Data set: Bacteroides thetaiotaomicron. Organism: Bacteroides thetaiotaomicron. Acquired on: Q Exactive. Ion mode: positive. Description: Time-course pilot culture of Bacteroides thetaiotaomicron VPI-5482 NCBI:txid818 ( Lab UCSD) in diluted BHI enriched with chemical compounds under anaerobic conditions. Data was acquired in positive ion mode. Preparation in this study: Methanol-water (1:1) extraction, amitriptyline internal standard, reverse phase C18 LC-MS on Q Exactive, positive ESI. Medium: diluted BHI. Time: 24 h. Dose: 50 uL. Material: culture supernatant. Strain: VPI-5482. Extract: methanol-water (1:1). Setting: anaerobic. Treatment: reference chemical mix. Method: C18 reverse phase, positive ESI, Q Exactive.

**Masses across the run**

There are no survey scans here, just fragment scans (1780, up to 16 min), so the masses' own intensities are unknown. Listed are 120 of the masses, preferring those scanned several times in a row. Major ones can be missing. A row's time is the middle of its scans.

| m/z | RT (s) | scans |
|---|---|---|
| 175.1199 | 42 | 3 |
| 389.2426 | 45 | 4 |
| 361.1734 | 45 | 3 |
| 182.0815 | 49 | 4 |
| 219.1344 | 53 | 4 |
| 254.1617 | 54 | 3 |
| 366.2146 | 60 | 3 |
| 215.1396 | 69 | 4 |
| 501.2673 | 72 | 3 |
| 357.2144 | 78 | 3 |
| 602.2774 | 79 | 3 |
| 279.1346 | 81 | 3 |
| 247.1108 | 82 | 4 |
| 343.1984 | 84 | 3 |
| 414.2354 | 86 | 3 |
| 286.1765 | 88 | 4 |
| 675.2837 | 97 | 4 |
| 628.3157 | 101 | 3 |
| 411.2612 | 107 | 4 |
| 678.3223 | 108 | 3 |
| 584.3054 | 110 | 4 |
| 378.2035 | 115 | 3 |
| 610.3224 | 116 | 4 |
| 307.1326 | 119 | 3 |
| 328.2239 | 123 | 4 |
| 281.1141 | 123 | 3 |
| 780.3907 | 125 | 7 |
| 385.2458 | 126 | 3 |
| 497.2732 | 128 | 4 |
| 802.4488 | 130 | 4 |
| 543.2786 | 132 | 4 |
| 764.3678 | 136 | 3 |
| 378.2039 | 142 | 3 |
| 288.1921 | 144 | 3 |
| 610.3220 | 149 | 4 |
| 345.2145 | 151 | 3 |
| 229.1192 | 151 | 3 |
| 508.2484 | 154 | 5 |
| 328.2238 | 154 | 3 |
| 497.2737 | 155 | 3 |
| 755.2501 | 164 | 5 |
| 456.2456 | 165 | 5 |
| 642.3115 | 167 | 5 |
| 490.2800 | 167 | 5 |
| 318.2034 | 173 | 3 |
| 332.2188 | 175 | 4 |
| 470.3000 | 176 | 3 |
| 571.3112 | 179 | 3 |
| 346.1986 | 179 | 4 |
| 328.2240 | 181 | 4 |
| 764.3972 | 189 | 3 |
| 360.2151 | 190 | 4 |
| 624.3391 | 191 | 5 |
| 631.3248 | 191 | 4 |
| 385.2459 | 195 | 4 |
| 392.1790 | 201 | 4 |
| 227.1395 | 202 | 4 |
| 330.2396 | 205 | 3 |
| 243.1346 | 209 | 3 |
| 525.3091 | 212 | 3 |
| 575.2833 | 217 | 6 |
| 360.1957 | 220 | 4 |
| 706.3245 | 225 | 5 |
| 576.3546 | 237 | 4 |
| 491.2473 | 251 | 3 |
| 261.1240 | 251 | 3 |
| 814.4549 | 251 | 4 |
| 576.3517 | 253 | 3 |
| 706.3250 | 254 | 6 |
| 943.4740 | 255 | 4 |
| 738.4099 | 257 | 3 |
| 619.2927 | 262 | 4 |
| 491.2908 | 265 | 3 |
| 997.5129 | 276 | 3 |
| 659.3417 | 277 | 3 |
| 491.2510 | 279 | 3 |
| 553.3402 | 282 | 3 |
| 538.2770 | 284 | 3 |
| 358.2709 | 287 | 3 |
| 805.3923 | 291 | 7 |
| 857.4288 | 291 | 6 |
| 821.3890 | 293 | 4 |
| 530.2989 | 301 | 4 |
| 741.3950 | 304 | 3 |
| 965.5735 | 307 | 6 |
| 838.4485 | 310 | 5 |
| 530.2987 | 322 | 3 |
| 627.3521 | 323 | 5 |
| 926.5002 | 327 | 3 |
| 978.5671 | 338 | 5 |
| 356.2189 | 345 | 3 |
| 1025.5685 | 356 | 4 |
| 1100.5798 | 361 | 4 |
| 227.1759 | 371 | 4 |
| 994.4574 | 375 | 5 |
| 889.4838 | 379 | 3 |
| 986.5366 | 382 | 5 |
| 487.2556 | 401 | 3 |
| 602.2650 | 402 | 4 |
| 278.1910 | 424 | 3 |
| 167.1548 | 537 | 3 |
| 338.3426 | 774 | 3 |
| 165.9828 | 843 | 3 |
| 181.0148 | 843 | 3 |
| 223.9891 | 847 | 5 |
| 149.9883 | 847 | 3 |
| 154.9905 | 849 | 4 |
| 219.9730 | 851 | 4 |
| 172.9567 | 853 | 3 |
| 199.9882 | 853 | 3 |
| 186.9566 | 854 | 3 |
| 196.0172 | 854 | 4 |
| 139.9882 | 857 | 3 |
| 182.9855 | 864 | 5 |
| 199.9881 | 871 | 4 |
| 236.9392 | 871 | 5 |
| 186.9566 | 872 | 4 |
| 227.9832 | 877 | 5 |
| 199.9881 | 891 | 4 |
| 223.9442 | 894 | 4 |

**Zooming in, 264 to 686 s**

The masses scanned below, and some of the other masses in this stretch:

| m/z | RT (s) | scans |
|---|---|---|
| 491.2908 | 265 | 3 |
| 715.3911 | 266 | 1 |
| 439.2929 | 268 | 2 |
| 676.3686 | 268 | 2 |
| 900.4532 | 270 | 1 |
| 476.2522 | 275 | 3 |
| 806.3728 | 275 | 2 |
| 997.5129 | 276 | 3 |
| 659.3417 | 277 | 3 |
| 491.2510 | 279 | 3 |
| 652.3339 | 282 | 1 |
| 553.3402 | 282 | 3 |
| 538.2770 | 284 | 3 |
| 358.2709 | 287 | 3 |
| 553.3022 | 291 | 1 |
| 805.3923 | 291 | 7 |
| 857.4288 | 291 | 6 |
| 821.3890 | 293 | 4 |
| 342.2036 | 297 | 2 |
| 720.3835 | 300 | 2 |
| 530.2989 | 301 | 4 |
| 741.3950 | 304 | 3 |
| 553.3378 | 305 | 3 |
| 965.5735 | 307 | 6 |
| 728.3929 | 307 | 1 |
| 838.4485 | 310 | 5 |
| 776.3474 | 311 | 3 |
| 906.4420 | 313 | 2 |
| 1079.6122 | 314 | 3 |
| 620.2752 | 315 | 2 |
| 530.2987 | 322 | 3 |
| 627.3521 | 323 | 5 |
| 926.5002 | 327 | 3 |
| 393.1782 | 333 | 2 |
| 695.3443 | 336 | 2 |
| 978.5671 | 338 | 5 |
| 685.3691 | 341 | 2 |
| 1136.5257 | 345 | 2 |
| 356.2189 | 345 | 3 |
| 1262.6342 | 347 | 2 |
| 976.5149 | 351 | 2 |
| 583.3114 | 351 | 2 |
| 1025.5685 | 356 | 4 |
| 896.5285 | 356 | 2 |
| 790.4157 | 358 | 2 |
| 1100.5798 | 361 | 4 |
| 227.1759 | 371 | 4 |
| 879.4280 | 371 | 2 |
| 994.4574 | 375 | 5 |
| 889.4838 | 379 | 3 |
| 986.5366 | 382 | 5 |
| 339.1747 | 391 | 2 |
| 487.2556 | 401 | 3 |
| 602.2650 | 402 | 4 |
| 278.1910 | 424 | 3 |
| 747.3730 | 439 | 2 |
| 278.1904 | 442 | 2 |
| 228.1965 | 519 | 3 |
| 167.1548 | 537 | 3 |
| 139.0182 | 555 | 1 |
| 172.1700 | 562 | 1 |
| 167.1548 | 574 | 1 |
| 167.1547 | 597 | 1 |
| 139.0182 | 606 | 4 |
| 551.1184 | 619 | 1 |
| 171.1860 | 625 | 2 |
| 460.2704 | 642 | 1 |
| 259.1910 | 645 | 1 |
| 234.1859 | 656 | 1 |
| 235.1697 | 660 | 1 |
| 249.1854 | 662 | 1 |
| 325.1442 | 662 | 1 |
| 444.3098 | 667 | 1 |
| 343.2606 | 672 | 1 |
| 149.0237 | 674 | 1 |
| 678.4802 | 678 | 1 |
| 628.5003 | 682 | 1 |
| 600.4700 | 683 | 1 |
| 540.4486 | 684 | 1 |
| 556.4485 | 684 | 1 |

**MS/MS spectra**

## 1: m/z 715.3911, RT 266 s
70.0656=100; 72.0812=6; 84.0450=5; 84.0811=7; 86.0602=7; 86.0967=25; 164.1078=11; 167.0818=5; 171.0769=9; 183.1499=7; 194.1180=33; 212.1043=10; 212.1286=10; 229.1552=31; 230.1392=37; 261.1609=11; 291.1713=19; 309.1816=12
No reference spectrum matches. No formula scored well. Small ions: 171.0769 C7H11N2O3+, 167.0818 C8H11N2O2+, 164.1078 C10H14NO+, 86.0967 C5H12N+, 86.0602 C4H8NO+, 84.0811 C5H10N+, 84.0450 C4H6NO+, 72.0812 C4H10N+, 70.0656 C4H8N+. Possible markers: 86.0967 (leucine or isoleucine immonium), 70.0656 (proline immonium).

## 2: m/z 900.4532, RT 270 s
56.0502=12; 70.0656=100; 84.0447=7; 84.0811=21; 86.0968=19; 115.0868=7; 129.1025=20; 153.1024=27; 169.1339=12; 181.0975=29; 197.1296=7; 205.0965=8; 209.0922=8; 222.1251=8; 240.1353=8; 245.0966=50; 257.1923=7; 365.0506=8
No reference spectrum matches. No formula scored well. Small ions: 169.1339 C9H17N2O+, 153.1024 C8H13N2O+, 129.1025 C6H13N2O+, 115.0868 C5H11N2O+, 86.0968 C5H12N+, 84.0811 C5H10N+, 84.0447 C4H6NO+, 70.0656 C4H8N+, 56.0502 C3H6N+. Possible markers: 86.0968 (leucine or isoleucine immonium), 84.0811 (lysine or pipecolate immonium), 70.0656 (proline immonium).

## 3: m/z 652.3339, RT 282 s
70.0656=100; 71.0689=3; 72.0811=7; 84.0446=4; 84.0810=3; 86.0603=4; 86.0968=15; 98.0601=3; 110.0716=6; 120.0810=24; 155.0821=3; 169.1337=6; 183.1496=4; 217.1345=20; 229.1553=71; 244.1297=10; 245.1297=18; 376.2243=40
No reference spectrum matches. No formula scored well. Small ions: 120.0810 C8H10N+, 110.0716 C5H8N3+, 86.0968 C5H12N+, 72.0811 C4H10N+, 70.0656 C4H8N+. Possible markers: 120.0810 (phenylalanine immonium), 86.0968 (leucine or isoleucine immonium), 70.0656 (proline immonium).

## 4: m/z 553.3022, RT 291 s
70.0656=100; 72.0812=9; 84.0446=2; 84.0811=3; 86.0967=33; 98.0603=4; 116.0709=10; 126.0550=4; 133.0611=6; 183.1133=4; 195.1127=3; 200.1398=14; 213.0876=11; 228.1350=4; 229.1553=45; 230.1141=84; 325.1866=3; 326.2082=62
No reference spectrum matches. No formula scored well. Small ions: 116.0709 C5H10NO2+, 86.0967 C5H12N+, 72.0812 C4H10N+, 70.0656 C4H8N+. Possible markers: 86.0967 (leucine or isoleucine immonium), 70.0656 (proline immonium).

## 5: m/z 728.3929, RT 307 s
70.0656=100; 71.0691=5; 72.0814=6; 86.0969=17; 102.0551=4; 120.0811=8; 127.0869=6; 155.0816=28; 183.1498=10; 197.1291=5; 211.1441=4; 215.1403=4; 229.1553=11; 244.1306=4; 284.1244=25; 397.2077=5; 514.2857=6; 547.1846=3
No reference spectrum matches. No formula scored well. Small ions: 155.0816 C7H11N2O2+, 127.0869 C6H11N2O+, 120.0811 C8H10N+, 86.0969 C5H12N+, 72.0814 C4H10N+, 70.0656 C4H8N+. Possible markers: 86.0969 (leucine or isoleucine immonium), 70.0656 (proline immonium).

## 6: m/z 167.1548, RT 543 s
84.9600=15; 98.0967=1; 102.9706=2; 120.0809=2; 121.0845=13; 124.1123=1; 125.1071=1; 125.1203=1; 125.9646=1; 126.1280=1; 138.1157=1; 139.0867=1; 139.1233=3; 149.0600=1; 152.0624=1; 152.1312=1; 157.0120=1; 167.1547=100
Ion formula probably C10H19N2+. The call may need more than this one scan.

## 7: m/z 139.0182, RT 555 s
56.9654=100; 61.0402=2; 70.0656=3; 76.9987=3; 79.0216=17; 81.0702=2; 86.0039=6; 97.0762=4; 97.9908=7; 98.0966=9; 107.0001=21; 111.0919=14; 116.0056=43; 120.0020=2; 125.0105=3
Likely calcium adduct ion: CaC4H7N2O+. (p = 0.92)

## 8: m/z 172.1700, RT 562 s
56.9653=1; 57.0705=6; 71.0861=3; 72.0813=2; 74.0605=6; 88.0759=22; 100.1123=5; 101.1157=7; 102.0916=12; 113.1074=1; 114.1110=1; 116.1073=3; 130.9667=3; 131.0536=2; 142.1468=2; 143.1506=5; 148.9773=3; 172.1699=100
C10H22NO+; most likely C10H21NO as [M+H]+. No structure assigned. A better scan would help confirm this. (p = 0.93).
Annotated peaks:
172.1699 = C10H22NO+ (precursor)
116.1073 = C6H14NO+
102.0916 = C5H12NO+
100.1123 = C6H14N+
88.0759 = C4H10NO+
74.0605 = C3H8NO+
72.0813 = C4H10N+
71.0861 = C5H11+
57.0705 = C4H9+
Candidates for C10H21NO [M+H]+, with the chance of each:
Decanamide, CCCCCCCCCC(N)=O 0.39
something else 0.61

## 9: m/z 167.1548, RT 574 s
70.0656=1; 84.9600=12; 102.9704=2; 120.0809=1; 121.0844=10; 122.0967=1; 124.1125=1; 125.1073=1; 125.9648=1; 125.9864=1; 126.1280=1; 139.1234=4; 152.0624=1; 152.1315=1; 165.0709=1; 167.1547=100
Ion formula probably C10H19N2+. The call may need more than this one scan.

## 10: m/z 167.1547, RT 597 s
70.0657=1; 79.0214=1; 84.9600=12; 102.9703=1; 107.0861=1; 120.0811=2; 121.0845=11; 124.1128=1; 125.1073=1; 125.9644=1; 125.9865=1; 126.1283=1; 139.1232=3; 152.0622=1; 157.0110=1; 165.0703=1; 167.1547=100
Ion formula probably C10H19N2+. The call may need more than this one scan.

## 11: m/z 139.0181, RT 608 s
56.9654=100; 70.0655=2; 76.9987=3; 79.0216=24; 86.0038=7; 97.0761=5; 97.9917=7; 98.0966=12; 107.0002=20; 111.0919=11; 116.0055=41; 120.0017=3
Likely calcium adduct ion: CaC4H7N2O+. (p = 0.92)

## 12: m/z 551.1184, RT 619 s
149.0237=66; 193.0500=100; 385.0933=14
Likely O=C(O)c1ccc(C(=O)OCCOC(=O)c2ccc(C(=O)OCCOC(=O)c3ccc(C(=O)O)cc3)cc2)cc1 (C28H22O12, [M+H]+). (p = 0.74).
Annotated peaks:
385.0933 = C20H17O8+ (*CCOC(=O)c1ccc(C(=O)OCCOC(=O)c2ccc(C(=O)O)cc2)cc1)
193.0500 = C10H9O4+ (*CCOC(=O)c1ccc(C(=O)O)cc1)
149.0237 = C8H5O3+ (*C(=O)c1ccc(C(=O)O)cc1)
Candidates for C28H22O12 [M+H]+, with the chance of each:
O=C(O)c1ccc(C(=O)OCCOC(=O)c2ccc(C(=O)OCCOC(=O)c3ccc(C(=O)O)cc3)cc2)cc1 0.74
something else 0.26

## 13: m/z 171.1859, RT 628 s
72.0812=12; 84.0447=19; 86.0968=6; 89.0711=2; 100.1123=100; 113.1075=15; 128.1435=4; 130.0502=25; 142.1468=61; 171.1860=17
C10H23N2+; most likely C10H22N2 as [M+H]+. No structure assigned. (p = 0.81).
Annotated peaks:
171.1860 = C10H23N2+ (precursor)
113.1075 = C6H13N2+
100.1123 = C6H14N+
86.0968 = C5H12N+
72.0812 = C4H10N+

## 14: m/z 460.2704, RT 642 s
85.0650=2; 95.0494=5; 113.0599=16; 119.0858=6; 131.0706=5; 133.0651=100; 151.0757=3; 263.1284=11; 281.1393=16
Ion formula probably C26H38NO6+. (p = 0.84).
Annotated peaks:
281.1393 = C15H21O5+
263.1284 = C15H19O4+
133.0651 = C9H9O+
131.0706 = C6H11O3+
119.0858 = C9H11+
113.0599 = C6H9O2+
95.0494 = C6H7O+

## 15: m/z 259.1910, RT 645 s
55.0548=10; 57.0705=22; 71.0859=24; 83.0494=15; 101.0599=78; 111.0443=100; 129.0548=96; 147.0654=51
Likely Mono(2-ethylhexyl) adipate, CCCCC(CC)COC(=O)CCCCC(=O)O or a close isomer (C14H26O4, [M+H]+). (p = 0.83). Class: Fatty Acyls.
Annotated peaks:
147.0654 = C6H11O4+
129.0548 = C6H9O3+
111.0443 = C6H7O2+
101.0599 = C5H9O2+
83.0494 = C5H7O+
71.0859 = C5H11+
57.0705 = C4H9+
55.0548 = C4H7+
Candidates for C14H26O4 [M+H]+, with the chance of each:
Mono(2-ethylhexyl) adipate, CCCCC(CC)COC(=O)CCCCC(=O)O 0.40
Diisobutyl adipate, CC(C)COC(=O)CCCCC(=O)OCC(C)C 0.04
something else 0.56

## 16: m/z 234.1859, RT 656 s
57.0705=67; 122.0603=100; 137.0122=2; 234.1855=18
C15H24NO+; most likely C15H23NO as [M+H]+. No structure assigned. (p = 0.86).
Annotated peaks:
234.1855 = C15H24NO+ (precursor)
122.0603 = C7H8NO+
57.0705 = C4H9+

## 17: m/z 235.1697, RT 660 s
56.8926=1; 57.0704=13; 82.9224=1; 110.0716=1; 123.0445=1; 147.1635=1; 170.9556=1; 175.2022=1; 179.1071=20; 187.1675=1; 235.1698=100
Likely 3,5-Ditert-butyl-4-hydroxybenzaldehyde, CC(C)(C)c1cc(C=O)cc(C(C)(C)C)c1O (C15H22O2, [M+H]+). (p = 0.88).
Annotated peaks:
235.1698 = C15H23O2+ (precursor)
179.1071 = C11H15O2+ (*c1cc(C=O)cc(C(C)(C)C)c1O)
57.0704 = C4H9+ (*C(C)(C)C)
Candidates for C15H22O2 [M+H]+, with the chance of each:
3,5-Ditert-butyl-4-hydroxybenzaldehyde, CC(C)(C)c1cc(C=O)cc(C(C)(C)C)c1O 0.88
3,5-Di-tert-butylsalicylaldehyde, CC(C)(C)c1cc(C=O)c(O)c(C(C)(C)C)c1 0.06
something else 0.06

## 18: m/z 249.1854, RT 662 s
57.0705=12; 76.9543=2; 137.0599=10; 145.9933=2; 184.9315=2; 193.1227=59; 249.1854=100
Likely 3',5'-Bis(tert-butyl)-4'-hydroxyacetophenone, CC(=O)c1cc(C(C)(C)C)c(O)c(C(C)(C)C)c1 (C16H24O2, [M+H]+). (p = 0.76).
Annotated peaks:
249.1854 = C16H25O2+ (precursor)
193.1227 = C12H17O2+ (*c1cc(C(C)=O)cc(C(C)(C)C)c1O)
137.0599 = C8H9O2+
57.0705 = C4H9+ (*C(C)(C)C)
Candidates for C16H24O2 [M+H]+, with the chance of each:
3',5'-Bis(tert-butyl)-4'-hydroxyacetophenone, CC(=O)c1cc(C(C)(C)C)c(O)c(C(C)(C)C)c1 0.76
1-(3,5-ditert-butyl-2-hydroxyphenyl)ethanone, CC(=O)c1cc(C(C)(C)C)cc(C(C)(C)C)c1O 0.03
7-tert-butyl-2,2,8-trimethyl-3,4-dihydrochromen-6-ol, Cc1c2c(cc(O)c1C(C)(C)C)CCC(C)(C)O2 0.03
something else 0.18

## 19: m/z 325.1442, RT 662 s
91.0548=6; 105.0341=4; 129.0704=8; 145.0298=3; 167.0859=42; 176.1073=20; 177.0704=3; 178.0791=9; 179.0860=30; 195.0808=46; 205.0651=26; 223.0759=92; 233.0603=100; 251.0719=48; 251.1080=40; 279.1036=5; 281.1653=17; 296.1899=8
C20H21O4+; most likely C20H20O4 as [M+H]+. No structure assigned. (p = 0.96).
Annotated peaks:
251.1080 = C17H15O2+
251.0719 = C16H11O3+
223.0759 = C15H11O2+
205.0651 = C15H9O+
195.0808 = C14H11O+
179.0860 = C14H11+
167.0859 = C13H11+
129.0704 = C10H9+
105.0341 = C7H5O+
91.0548 = C7H7+
Candidates for C20H20O4 [M+H]+, with the chance of each:
diethyl (E)-2,3-diphenylbut-2-enedioate, CCOC(=O)C(=C(C(=O)OCC)c1ccccc1)c1ccccc1 0.34
something else 0.66

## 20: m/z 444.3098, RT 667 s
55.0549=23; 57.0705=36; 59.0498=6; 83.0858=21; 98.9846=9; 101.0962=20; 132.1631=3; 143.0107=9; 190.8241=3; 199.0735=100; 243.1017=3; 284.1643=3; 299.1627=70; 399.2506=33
C20H47NO7P+; most likely C20H43O7P as [M+NH4]+. No structure assigned. (p = 0.88). Class: Organic phosphoric acids and derivatives.
Annotated peaks:
399.2506 = C18H40O7P+
299.1627 = C12H28O6P+
199.0735 = C6H16O5P+
143.0107 = C2H8O5P+
101.0962 = C6H13O+
98.9846 = H4O4P+
83.0858 = C6H11+
59.0498 = C3H7O+
57.0705 = C4H9+
55.0549 = C4H7+

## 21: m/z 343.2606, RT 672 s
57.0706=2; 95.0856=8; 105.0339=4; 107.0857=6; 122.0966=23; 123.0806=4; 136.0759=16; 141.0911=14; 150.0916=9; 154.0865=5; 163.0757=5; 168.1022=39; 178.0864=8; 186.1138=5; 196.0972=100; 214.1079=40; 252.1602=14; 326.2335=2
C18H35N2O4+; most likely C18H31NO4 as [M+NH4]+. No structure assigned. (p = 0.99).
Annotated peaks:
214.1079 = C10H16NO4+
186.1138 = C9H16NO3+
178.0864 = C10H12NO2+
168.1022 = C9H14NO2+
163.0757 = C10H11O2+
154.0865 = C8H12NO2+
150.0916 = C9H12NO+
141.0911 = C8H13O2+
136.0759 = C8H10NO+
122.0966 = C8H12N+
107.0857 = C8H11+
105.0339 = C7H5O+
95.0856 = C7H11+

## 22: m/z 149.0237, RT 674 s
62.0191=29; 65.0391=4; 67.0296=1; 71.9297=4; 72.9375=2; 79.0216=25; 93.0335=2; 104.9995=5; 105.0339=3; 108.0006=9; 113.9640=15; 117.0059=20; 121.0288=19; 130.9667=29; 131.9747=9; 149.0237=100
The ion is C8H5O3+. May be an in-source fragment.

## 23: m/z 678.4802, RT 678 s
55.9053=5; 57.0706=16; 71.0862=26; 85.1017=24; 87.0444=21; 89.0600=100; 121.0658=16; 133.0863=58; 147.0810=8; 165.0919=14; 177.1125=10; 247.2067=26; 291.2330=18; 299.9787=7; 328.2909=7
C35H68NO11+; most likely C35H64O11 as [M+NH4]+. No structure assigned. (p = 0.99).
Annotated peaks:
291.2330 = C19H31O2+
247.2067 = C17H27O+
177.1125 = C8H17O4+
165.0919 = C10H13O2+
147.0810 = C10H11O+
133.0863 = C6H13O3+
121.0658 = C8H9O+
89.0600 = C4H9O2+
87.0444 = C4H7O2+
85.1017 = C6H13+
71.0862 = C5H11+
57.0706 = C4H9+
Candidates for C35H64O11 [M+NH4]+, with the chance of each:
CCCCCCCCCc1ccc(OCCOCCOCCOCCOCCOCCOCCOCCOCCOCCO)cc1 0.29
CCCCCCC(C)(C)c1ccc(OCCOCCOCCOCCOCCOCCOCCOCCOCCOCCO)cc1 0.14
CC(C)C(C)CC(C)(C)c1ccc(OCCOCCOCCOCCOCCOCCOCCOCCOCCOCCO)cc1 0.06
CC(C)CCCCCCc1ccc(OCCOCCOCCOCCOCCOCCOCCOCCOCCOCCO)cc1 0.03
something else 0.48

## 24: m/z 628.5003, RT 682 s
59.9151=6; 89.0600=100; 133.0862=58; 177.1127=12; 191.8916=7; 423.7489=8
Tentatively CCCCCCCCCCCCCCOCCOCCOCCOCCOCCOCCOCCOCCOCCO or a related isomer (C32H66O10, [M+NH4]+). (p = 0.65).
Annotated peaks:
177.1127 = C8H17O4+
133.0862 = C6H13O3+
89.0600 = C4H9O2+

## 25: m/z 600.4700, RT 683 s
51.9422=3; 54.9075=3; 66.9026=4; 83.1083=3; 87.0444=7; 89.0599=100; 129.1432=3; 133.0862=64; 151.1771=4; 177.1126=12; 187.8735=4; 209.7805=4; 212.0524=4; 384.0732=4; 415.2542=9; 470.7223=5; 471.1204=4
Likely Polidocanol, CCCCCCCCCCCCOCCOCCOCCOCCOCCOCCOCCOCCOCCO or a close isomer (C30H62O10, [M+NH4]+). (p = 0.85).
Annotated peaks:
415.2542 = C18H39O10+
177.1126 = C8H17O4+
133.0862 = C6H13O3+
89.0599 = C4H9O2+
87.0444 = C4H7O2+

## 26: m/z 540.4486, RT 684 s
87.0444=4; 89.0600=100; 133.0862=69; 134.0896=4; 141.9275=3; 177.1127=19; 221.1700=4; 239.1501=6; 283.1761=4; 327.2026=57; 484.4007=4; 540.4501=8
Tentatively CCCCCCCCCCCCCCOCCOCCOCCOCCOCCOCCOCCO or a related isomer (C28H58O8, [M+NH4]+). (p = 0.60). Class: Organooxygen compounds.
Annotated peaks:
540.4501 = C28H62NO8+ (precursor)
327.2026 = C14H31O8+
239.1501 = C10H23O6+

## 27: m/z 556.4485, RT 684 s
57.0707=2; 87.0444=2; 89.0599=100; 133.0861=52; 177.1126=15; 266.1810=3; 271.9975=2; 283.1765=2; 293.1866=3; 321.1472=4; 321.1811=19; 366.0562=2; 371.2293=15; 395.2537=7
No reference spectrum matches. No formula scored well. Small ions: 133.0861 C6H13O3+, 89.0599 C4H9O2+. Possible markers: 133.0861 (polyethylene glycol unit), 89.0599 (polyethylene glycol unit).

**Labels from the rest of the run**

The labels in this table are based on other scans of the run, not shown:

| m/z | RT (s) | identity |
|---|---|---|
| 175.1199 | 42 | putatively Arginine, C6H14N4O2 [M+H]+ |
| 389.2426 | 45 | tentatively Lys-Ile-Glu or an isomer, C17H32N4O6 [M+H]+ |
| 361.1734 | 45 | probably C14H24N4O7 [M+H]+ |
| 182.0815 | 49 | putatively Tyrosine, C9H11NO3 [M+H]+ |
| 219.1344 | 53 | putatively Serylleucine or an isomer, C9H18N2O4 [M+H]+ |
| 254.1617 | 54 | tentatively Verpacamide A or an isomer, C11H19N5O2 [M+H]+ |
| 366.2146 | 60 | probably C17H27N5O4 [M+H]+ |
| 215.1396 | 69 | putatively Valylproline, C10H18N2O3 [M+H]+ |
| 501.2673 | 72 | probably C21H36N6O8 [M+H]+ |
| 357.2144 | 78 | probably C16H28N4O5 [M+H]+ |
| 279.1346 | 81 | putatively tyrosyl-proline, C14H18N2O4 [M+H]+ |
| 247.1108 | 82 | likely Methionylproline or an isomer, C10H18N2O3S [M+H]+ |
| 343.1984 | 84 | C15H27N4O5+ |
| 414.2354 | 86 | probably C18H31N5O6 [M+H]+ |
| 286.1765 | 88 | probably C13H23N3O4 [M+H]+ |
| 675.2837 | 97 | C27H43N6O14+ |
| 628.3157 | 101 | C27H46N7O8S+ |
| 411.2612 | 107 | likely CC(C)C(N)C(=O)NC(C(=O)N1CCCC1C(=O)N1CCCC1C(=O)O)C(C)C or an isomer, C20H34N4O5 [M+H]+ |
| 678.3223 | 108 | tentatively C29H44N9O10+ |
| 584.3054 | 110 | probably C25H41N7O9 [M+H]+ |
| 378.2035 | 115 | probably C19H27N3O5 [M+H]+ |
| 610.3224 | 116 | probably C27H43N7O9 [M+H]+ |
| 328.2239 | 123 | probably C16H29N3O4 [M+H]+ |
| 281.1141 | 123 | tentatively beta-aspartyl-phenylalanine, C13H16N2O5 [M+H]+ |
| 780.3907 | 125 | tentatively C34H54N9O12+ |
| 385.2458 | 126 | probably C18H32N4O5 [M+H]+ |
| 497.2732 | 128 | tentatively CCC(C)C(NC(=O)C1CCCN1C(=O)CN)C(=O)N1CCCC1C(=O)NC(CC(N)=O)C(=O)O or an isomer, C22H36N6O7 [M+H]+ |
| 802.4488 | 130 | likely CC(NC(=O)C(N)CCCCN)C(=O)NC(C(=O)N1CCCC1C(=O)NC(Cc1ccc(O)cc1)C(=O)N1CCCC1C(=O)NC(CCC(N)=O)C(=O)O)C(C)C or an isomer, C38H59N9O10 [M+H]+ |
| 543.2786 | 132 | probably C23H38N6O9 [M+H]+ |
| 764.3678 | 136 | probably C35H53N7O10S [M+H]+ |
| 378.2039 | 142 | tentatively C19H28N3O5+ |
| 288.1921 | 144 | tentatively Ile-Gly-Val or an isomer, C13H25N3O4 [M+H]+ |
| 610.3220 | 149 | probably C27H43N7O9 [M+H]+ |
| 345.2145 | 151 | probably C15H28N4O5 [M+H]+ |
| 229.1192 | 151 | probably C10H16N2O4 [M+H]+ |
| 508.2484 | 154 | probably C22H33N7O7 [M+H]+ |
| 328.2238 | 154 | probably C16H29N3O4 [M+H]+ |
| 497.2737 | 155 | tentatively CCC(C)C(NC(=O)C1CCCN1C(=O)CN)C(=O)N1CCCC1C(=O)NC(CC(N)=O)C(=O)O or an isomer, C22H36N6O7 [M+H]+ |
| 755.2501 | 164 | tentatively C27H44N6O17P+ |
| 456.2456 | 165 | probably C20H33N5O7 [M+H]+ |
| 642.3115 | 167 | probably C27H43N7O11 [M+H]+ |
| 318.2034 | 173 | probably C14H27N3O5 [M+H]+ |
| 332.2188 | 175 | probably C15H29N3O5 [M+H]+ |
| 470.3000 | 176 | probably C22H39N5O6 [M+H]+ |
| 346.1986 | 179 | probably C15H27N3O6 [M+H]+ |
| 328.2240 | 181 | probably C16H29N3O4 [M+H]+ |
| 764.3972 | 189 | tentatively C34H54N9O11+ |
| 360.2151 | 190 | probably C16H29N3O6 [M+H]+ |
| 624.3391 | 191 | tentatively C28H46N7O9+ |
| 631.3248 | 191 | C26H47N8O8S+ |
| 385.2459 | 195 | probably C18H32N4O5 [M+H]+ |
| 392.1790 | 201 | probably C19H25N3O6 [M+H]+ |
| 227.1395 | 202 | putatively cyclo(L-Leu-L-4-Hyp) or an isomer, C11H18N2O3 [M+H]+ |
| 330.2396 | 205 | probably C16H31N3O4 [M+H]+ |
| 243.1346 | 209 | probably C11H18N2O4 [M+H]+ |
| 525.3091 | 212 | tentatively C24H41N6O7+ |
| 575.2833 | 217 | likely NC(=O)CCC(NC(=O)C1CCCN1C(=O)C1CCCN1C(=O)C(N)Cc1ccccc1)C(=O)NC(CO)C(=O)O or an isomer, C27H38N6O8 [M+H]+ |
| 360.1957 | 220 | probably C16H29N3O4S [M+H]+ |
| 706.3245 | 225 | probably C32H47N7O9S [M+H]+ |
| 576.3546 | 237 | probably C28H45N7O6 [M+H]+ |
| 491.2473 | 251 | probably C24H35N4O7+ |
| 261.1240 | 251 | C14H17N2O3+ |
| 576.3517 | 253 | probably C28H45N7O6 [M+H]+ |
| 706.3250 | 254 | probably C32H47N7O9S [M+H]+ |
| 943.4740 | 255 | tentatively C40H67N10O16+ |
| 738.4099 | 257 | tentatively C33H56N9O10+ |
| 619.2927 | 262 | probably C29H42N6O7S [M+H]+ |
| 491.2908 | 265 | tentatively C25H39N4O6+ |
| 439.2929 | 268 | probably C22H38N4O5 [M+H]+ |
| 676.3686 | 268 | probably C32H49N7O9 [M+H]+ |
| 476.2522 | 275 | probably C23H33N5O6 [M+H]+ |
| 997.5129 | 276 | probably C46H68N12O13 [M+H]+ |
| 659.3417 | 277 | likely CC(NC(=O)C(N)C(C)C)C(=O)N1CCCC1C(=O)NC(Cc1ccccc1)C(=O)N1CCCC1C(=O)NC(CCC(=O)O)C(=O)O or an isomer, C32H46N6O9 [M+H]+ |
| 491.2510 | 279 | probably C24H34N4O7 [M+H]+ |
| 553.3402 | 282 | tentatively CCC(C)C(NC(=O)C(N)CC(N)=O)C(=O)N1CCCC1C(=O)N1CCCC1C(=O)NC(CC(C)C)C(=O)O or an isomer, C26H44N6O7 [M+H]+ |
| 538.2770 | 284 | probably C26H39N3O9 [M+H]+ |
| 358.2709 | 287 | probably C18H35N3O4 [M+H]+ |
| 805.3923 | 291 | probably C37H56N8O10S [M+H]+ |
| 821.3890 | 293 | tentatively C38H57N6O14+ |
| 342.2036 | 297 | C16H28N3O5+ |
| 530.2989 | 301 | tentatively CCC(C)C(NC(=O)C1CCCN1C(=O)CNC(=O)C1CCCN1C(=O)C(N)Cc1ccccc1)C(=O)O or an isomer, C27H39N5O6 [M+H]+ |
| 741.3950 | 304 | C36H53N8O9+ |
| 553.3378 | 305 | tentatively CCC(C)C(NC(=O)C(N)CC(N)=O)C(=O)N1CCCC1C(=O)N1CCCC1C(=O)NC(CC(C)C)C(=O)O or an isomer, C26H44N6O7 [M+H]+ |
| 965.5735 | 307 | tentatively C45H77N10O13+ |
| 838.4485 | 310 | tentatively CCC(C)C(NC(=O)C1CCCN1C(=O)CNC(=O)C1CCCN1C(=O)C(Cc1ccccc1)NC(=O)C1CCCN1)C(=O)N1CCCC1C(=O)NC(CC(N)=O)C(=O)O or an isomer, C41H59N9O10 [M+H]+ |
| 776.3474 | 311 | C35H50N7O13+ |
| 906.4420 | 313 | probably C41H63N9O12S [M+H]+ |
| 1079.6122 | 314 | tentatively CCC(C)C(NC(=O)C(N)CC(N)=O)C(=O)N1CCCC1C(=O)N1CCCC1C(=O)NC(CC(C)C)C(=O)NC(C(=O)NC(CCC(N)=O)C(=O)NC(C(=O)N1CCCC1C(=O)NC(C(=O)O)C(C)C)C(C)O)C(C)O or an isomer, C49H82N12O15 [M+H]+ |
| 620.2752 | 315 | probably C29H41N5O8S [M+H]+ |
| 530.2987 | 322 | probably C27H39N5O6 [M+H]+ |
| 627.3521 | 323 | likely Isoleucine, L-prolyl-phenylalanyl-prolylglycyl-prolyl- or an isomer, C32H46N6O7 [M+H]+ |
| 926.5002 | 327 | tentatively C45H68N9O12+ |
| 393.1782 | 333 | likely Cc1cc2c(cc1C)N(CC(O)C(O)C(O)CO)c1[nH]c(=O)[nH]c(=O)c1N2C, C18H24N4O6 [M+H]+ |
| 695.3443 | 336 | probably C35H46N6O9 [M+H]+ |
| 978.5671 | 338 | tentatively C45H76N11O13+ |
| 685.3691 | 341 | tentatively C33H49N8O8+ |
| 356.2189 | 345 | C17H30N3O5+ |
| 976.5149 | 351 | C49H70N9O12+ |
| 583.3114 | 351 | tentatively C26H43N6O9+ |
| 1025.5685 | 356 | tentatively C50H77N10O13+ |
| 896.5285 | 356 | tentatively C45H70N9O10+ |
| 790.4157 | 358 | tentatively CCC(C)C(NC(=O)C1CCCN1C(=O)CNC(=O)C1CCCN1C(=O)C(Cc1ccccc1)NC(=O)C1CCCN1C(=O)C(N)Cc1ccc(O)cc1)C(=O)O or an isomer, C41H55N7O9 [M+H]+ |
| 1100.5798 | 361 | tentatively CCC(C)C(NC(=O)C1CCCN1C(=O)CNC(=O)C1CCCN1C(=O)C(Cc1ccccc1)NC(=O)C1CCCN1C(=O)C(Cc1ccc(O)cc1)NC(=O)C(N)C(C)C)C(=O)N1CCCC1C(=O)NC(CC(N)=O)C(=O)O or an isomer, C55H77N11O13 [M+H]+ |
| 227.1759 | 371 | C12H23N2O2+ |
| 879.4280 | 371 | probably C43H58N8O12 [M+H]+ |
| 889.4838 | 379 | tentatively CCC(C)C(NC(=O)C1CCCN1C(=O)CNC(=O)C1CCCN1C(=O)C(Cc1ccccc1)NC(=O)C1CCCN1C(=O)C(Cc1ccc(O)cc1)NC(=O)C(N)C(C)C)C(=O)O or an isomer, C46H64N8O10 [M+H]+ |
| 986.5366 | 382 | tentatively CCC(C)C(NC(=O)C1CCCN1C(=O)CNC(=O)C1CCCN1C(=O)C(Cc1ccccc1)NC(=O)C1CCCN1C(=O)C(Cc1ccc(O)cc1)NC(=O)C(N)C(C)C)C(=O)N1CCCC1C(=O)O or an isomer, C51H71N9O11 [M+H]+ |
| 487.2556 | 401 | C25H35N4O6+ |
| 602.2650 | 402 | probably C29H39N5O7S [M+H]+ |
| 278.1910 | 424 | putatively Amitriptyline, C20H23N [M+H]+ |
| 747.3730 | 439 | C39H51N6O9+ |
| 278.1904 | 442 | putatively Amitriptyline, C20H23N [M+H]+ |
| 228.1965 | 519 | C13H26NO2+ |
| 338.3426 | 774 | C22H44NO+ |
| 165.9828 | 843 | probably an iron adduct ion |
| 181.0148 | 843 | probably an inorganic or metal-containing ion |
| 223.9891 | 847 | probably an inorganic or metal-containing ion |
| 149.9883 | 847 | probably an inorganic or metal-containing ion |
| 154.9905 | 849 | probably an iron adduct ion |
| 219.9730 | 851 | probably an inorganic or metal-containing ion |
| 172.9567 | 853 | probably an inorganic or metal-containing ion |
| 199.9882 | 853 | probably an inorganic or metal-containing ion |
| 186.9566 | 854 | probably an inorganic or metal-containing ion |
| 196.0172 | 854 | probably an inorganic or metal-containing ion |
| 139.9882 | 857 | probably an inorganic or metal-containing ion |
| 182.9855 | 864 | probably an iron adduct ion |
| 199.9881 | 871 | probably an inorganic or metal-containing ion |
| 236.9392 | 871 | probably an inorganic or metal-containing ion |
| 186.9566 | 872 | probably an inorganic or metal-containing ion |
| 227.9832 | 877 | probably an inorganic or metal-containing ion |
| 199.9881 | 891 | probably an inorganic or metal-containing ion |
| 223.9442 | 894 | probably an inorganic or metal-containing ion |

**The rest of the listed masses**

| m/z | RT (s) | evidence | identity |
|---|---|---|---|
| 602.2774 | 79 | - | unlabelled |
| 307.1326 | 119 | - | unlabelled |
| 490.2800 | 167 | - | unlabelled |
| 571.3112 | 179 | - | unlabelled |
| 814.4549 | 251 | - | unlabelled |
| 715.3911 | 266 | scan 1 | unlabelled |
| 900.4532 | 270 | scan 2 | unlabelled |
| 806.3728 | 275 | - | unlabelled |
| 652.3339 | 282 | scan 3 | unlabelled |
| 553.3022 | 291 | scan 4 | unlabelled |
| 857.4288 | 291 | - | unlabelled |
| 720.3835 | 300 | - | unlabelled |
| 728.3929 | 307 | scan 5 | unlabelled |
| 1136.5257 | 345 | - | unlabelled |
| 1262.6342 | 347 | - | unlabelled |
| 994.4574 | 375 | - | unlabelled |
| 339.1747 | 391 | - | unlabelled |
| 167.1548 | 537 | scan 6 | tentatively C10H19N2+ |
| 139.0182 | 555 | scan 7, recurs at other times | probably a calcium adduct ion (perhaps background, or a peak's tail) |
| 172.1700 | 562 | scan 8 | probably C10H21NO [M+H]+ |
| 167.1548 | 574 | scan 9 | tentatively C10H19N2+ |
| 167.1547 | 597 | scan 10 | tentatively C10H19N2+ |
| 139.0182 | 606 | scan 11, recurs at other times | probably a calcium adduct ion (perhaps background, or a peak's tail) |
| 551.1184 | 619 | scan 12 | likely O=C(O)c1ccc(C(=O)OCCOC(=O)c2ccc(C(=O)OCCOC(=O)c3ccc(C(=O)O)cc3)cc2)cc1, C28H22O12 [M+H]+, usually a lab contaminant |
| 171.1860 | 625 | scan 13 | probably C10H22N2 [M+H]+ |
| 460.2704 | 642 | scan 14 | tentatively C26H38NO6+ |
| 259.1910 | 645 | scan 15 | likely Mono(2-ethylhexyl) adipate or an isomer, C14H26O4 [M+H]+, usually a lab contaminant |
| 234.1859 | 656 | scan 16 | probably C15H23NO [M+H]+ |
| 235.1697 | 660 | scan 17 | likely 3,5-Ditert-butyl-4-hydroxybenzaldehyde, C15H22O2 [M+H]+, usually a lab contaminant |
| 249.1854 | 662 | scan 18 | likely 3',5'-Bis(tert-butyl)-4'-hydroxyacetophenone, C16H24O2 [M+H]+, usually a lab contaminant |
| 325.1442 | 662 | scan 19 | probably C20H20O4 [M+H]+ |
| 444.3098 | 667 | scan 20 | probably C20H43O7P [M+NH4]+ |
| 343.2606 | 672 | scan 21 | probably C18H31NO4 [M+NH4]+ |
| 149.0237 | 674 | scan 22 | probably C8H5O3+ |
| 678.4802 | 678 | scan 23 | probably C35H64O11 [M+NH4]+ |
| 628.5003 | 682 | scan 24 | tentatively CCCCCCCCCCCCCCOCCOCCOCCOCCOCCOCCOCCOCCOCCO or an isomer, C32H66O10 [M+NH4]+, usually a lab contaminant |
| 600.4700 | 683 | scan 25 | likely Polidocanol or an isomer, C30H62O10 [M+NH4]+, usually a lab contaminant |
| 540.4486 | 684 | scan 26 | tentatively CCCCCCCCCCCCCCOCCOCCOCCOCCOCCOCCOCCO or an isomer, C28H58O8 [M+NH4]+, usually a lab contaminant |
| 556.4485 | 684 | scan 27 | unlabelled |